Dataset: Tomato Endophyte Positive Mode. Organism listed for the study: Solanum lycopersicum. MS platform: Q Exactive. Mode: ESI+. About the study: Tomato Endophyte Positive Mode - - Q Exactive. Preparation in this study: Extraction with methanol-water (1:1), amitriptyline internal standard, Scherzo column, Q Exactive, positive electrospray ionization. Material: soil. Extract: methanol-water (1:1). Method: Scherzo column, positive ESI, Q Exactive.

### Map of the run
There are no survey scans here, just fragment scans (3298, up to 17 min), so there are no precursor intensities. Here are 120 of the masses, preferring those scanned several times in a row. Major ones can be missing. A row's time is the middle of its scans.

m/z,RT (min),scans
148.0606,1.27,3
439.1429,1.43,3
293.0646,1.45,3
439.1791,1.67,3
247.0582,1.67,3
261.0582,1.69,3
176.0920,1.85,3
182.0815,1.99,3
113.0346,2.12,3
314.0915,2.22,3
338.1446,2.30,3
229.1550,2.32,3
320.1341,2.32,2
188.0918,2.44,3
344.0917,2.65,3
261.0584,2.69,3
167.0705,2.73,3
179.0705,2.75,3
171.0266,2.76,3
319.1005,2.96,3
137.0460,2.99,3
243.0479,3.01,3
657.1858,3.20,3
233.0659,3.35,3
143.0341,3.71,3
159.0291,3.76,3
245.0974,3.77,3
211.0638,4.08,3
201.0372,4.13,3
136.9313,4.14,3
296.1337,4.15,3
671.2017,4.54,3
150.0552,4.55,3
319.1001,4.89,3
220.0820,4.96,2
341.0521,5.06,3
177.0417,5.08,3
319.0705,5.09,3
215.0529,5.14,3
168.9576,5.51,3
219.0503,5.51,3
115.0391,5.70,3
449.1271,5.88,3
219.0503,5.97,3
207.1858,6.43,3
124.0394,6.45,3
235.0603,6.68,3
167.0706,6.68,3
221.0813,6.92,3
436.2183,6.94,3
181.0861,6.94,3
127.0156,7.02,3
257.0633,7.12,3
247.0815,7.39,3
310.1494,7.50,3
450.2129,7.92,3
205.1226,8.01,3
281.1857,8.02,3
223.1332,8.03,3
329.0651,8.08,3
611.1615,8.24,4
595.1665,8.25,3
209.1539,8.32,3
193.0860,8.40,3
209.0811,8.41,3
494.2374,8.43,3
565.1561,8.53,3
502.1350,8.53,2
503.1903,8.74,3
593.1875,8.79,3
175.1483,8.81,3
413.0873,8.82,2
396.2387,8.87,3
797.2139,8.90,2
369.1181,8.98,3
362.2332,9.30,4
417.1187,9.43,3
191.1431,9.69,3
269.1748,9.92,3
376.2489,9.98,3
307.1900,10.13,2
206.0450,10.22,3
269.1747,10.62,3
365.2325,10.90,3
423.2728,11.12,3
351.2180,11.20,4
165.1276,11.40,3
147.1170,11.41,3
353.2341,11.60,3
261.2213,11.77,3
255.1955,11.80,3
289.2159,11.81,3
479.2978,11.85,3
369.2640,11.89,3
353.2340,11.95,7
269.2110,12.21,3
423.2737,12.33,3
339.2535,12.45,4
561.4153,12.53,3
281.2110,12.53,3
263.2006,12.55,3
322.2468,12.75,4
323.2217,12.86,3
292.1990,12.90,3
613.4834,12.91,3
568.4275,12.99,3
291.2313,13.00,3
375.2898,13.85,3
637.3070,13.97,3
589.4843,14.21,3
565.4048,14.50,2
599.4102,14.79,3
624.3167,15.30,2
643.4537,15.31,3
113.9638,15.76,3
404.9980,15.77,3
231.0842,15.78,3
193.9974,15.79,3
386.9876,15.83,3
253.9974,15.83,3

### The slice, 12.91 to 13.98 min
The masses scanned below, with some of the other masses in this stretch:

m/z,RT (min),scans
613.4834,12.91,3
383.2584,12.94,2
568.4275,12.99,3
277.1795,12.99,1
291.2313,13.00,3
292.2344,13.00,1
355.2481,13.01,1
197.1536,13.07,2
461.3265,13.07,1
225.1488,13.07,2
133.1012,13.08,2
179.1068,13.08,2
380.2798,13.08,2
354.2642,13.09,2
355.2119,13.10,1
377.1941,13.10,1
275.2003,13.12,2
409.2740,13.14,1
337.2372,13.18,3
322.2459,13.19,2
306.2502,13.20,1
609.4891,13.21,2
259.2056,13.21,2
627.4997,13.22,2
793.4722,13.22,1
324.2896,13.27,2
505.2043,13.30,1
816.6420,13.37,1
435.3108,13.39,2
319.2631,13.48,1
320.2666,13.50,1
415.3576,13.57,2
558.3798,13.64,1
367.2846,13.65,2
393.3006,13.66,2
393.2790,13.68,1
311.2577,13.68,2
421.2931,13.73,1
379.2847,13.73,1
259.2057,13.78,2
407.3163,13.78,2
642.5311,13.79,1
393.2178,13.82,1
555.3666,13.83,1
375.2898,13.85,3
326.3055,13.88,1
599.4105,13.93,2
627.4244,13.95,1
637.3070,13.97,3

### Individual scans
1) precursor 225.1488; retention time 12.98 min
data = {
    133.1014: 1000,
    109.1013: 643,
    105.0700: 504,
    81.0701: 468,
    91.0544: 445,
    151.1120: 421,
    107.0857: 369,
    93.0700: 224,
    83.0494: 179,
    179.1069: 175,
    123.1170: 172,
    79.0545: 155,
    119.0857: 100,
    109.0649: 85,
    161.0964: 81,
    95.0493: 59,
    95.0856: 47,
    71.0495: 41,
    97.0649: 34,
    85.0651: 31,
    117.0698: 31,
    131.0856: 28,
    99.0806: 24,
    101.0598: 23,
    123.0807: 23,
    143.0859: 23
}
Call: Peaks explained: 151.1120 C10H15O+, 133.1014 C10H13+, 109.1013 C8H13+, 105.0700 C8H9+, 91.0544 C7H7+, 81.0701 C6H9+. C13H21O3+; most likely C13H20O3 as [M+H]+. No structure assigned. (p = 0.86)

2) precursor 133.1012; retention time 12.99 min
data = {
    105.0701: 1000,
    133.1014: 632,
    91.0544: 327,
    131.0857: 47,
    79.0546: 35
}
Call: Fragments: 105.0701 C8H9+, 91.0544 C7H7+. Ion formula C10H13+; adduct and structure open. (p = 1.00)

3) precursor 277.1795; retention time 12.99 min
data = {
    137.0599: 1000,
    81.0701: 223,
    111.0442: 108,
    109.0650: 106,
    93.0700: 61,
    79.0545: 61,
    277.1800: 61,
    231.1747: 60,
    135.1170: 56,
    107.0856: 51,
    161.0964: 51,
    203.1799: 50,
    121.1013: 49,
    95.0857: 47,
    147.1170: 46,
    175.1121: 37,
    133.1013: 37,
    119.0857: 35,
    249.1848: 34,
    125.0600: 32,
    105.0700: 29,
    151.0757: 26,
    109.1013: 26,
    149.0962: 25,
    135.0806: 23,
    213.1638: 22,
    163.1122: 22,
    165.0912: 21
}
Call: Fragment formulas: 137.0599 C8H9O2+, 81.0701 C6H9+. Ion formula C17H25O3+; adduct and structure open. (p = 1.00)

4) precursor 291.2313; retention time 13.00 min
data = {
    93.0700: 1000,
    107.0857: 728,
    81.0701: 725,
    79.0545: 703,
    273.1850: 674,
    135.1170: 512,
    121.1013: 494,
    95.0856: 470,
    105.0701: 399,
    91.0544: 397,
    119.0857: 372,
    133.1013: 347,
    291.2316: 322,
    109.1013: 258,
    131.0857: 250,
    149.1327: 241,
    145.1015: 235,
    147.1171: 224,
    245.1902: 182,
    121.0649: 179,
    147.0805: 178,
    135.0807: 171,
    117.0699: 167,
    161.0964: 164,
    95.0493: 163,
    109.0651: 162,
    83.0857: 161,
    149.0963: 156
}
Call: Peaks explained: 135.1170 C10H15+, 121.1013 C9H13+, 107.0857 C8H11+, 93.0700 C7H9+, 81.0701 C6H9+, 79.0545 C6H7+. Ion formula C19H31O2+; adduct and structure open. (p = 1.00)

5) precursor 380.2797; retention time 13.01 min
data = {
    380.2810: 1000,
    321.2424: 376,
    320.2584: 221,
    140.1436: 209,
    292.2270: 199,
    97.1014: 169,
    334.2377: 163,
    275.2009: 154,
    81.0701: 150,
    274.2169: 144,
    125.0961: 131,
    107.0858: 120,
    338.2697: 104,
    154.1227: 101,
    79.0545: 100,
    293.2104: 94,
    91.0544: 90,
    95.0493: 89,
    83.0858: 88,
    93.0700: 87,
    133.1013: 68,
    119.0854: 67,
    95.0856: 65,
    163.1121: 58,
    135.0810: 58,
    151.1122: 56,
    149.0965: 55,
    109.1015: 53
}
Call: Fragments: 334.2377 C20H32NO3+, 321.2424 C20H33O3+, 320.2584 C20H34NO2+, 292.2270 C18H30NO2+, 140.1436 C9H18N+, 97.1014 C7H13+. Ion formula C22H38NO4+; adduct and structure open. (p = 0.99)

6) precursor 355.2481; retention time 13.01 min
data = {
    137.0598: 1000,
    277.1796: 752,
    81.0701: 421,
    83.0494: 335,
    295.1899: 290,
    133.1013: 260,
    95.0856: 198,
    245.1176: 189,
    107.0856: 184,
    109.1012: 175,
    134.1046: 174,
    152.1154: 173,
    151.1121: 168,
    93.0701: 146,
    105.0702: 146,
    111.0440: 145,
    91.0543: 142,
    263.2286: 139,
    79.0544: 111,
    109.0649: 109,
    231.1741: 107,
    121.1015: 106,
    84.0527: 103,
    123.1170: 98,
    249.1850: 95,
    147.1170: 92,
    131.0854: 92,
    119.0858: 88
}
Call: Assigned product ions: 277.1796 C17H25O3+, 137.0598 C8H9O2+, 83.0494 C5H7O+, 81.0701 C6H9+. C20H35O5+; most likely C20H34O5 as [M+H]+. No structure assigned. (p = 0.84)

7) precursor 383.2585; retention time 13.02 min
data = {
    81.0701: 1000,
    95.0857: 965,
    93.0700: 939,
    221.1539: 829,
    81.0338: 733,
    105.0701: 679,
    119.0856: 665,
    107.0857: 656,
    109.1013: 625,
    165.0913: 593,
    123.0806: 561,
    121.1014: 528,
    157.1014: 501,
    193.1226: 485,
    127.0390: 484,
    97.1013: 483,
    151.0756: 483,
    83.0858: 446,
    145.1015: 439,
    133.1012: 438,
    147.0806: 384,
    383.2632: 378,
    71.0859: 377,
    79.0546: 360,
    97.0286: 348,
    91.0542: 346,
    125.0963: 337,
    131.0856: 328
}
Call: Fragments: 95.0857 C7H11+, 81.0701 C6H9+. Ion formula C25H35O3+; adduct and structure open. (p = 0.99) Likely class: Prenol lipids.

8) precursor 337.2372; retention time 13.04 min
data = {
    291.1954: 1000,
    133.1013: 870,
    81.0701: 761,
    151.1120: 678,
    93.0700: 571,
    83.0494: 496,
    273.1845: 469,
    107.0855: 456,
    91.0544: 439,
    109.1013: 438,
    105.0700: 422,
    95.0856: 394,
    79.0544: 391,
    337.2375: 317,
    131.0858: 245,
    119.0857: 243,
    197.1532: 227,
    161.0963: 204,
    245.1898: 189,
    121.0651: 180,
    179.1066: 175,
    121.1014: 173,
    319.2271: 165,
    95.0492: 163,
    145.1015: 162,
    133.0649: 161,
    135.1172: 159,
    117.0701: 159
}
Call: Ion formula C20H33O4+; adduct and structure open. (p = 1.00)

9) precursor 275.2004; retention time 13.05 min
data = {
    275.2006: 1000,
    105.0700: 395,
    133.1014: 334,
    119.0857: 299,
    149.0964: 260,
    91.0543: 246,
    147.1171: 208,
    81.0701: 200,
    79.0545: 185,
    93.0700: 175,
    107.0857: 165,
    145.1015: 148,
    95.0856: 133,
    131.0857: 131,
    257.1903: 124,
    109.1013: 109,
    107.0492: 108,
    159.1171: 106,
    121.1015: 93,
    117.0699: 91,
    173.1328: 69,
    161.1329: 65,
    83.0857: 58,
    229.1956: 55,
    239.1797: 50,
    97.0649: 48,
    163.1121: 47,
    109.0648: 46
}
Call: Fragments: 133.1014 C10H13+, 119.0857 C9H11+, 105.0700 C8H9+. Ion formula C18H27O2+; adduct and structure open. (p = 1.00) Likely class: Fatty Acyls. Possibly formed in the source.

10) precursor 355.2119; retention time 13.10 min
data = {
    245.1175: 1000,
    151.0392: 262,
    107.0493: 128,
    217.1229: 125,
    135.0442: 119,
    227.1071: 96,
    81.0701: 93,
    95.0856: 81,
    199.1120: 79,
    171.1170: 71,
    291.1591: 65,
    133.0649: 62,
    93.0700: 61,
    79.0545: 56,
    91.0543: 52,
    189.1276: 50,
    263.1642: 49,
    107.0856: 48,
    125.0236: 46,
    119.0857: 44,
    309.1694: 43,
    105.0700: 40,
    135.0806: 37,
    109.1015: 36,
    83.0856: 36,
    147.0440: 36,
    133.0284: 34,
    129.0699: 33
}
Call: Assigned product ions: 151.0392 C8H7O3+, 135.0442 C8H7O2+, 107.0493 C7H7O+. Tentative composition C19H31O6+. Much of the strong signal is not assigned to this ion.

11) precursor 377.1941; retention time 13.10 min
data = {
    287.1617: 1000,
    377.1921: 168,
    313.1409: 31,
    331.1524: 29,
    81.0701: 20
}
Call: Tentative composition C19H30NaO6+. (p = 0.71)

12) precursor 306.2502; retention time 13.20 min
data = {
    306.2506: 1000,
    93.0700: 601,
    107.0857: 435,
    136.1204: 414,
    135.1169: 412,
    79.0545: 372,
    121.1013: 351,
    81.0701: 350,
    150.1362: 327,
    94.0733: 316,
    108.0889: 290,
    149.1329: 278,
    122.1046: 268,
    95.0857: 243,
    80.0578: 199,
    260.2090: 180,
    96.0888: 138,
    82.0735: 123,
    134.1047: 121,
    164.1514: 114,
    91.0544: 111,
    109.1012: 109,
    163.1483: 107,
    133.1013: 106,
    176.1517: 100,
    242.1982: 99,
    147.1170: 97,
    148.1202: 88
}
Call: Losses from the precursor: C2H6O to 260.2090. Fragments with one fitting formula: 95.0857 C7H11+, 93.0700 C7H9+, 91.0544 C7H7+, 81.0701 C6H9+, 79.0545 C6H7+. Commonly read as 91.0544 (benzyl or tropylium), though other structures fit. No confident formula. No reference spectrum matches.

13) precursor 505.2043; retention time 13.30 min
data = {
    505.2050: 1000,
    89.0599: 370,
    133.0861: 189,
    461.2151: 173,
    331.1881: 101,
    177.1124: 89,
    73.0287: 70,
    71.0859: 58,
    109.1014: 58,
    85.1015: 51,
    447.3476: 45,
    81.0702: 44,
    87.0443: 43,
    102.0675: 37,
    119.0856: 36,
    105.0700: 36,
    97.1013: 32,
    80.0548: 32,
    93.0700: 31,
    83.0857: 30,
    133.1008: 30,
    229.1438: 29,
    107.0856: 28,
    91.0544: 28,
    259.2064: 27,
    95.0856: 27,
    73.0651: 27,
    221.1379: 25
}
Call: Losses from the precursor: CO2 to 461.2151. Assigned product ions: 461.2151 C23H34NaO8+, 331.1881 C18H28NaO4+, 177.1124 C8H17O4+, 133.0861 C6H13O3+, 89.0599 C4H9O2+, 73.0287 C3H5O2+. C24H34NaO10+; most likely C24H34O10 as [M+Na]+. No structure assigned. (p = 0.76)

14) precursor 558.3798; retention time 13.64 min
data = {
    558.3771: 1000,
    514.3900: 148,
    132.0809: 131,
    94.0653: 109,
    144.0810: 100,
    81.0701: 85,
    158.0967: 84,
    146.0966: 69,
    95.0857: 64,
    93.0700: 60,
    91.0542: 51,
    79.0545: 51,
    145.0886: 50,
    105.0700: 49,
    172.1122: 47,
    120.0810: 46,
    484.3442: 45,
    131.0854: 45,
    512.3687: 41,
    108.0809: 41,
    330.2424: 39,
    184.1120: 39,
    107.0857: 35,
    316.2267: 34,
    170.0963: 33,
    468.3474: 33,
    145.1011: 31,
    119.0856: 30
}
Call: Losses from the precursor: CO2 to 514.3900. Fragments: 514.3900 C32H52NO4+, 132.0809 C9H10N+. Tentative composition C33H52NO6+. (p = 0.78)

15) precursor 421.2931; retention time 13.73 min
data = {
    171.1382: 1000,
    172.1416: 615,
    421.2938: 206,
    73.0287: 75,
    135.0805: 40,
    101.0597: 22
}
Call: Fragments with one fitting formula: 171.1382 C10H19O2+, 73.0287 C3H5O2+. No confident formula. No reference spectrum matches.

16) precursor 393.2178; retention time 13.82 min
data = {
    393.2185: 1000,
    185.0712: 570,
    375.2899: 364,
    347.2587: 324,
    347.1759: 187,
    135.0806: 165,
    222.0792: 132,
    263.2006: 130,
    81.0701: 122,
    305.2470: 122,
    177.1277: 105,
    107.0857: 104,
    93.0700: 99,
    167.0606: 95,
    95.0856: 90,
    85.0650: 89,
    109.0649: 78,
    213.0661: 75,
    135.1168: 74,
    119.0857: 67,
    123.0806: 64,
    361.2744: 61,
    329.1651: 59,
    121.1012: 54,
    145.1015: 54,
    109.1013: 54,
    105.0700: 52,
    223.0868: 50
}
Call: Losses from the precursor: C2H6O to 347.1759. Fragments with one fitting formula: 135.0806 C9H11O+, 107.0857 C8H11+, 95.0856 C7H11+, 93.0700 C7H9+, 81.0701 C6H9+. No confident formula. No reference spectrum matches.

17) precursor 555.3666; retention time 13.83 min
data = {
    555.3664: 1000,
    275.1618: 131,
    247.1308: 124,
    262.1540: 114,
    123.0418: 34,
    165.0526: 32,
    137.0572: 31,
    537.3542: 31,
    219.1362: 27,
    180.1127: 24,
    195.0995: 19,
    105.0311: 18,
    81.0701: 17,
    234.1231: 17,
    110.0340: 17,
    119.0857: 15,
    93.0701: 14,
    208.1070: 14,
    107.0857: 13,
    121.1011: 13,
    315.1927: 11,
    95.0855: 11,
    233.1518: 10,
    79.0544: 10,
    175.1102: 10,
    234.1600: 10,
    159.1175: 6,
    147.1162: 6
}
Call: Peaks explained: 275.1618 C15H24NaO3+, 247.1308 C13H20NaO3+. Tentative composition C32H52NaO6+. (p = 0.59)

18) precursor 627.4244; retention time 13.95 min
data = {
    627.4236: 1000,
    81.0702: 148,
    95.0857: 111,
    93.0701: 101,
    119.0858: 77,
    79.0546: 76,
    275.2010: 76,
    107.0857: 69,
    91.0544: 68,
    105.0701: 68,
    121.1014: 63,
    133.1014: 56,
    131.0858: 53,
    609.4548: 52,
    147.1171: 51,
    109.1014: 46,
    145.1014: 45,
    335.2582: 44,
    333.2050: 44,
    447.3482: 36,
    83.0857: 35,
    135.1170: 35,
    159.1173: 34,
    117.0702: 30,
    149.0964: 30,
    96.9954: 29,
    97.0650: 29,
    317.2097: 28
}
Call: Fragments with one fitting formula: 119.0858 C9H11+, 95.0857 C7H11+, 93.0701 C7H9+, 81.0702 C6H9+, 79.0546 C6H7+. Tentative formulas, best first: C38H59O7+ 0.28. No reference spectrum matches.

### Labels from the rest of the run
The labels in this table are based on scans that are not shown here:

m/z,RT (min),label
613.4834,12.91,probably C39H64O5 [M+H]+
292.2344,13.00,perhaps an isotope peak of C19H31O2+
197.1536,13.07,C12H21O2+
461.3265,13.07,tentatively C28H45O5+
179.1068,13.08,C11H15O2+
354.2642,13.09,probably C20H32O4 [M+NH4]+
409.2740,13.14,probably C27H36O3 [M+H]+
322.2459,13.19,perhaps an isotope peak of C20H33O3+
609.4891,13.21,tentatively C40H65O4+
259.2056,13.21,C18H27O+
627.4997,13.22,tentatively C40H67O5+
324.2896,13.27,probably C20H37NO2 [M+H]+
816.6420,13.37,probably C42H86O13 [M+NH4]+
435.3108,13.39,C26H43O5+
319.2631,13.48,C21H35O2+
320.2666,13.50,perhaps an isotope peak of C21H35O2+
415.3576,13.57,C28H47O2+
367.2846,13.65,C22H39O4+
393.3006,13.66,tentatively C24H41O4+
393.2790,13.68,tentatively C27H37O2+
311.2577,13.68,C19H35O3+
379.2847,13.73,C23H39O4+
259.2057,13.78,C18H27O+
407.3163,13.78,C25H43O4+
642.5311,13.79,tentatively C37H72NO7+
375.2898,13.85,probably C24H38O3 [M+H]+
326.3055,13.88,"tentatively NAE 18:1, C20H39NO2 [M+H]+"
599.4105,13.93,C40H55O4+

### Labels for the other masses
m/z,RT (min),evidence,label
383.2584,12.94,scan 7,C25H35O3+
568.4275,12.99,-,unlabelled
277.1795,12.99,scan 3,C17H25O3+
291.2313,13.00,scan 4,"C19H31O2+, in a PEG-type series, so probably a contaminant"
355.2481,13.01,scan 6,probably C20H34O5 [M+H]+
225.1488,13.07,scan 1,probably C13H20O3 [M+H]+
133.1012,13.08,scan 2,C10H13+
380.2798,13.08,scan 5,C22H38NO4+
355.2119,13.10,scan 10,tentatively C19H31O6+ (the spectrum may be mixed)
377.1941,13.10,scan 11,tentatively C19H30NaO6+
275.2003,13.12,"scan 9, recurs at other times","C18H27O2+ (perhaps background, or a peak's tail)"
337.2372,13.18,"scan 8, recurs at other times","C20H33O4+ (perhaps background, or a peak's tail)"
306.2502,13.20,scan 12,unlabelled
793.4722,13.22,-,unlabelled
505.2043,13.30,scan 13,probably C24H34O10 [M+Na]+
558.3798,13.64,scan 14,tentatively C33H52NO6+
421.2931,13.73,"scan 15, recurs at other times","unlabelled (perhaps background, or a peak's tail)"
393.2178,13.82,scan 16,unlabelled
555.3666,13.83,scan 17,tentatively C32H52NaO6+
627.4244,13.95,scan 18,unlabelled
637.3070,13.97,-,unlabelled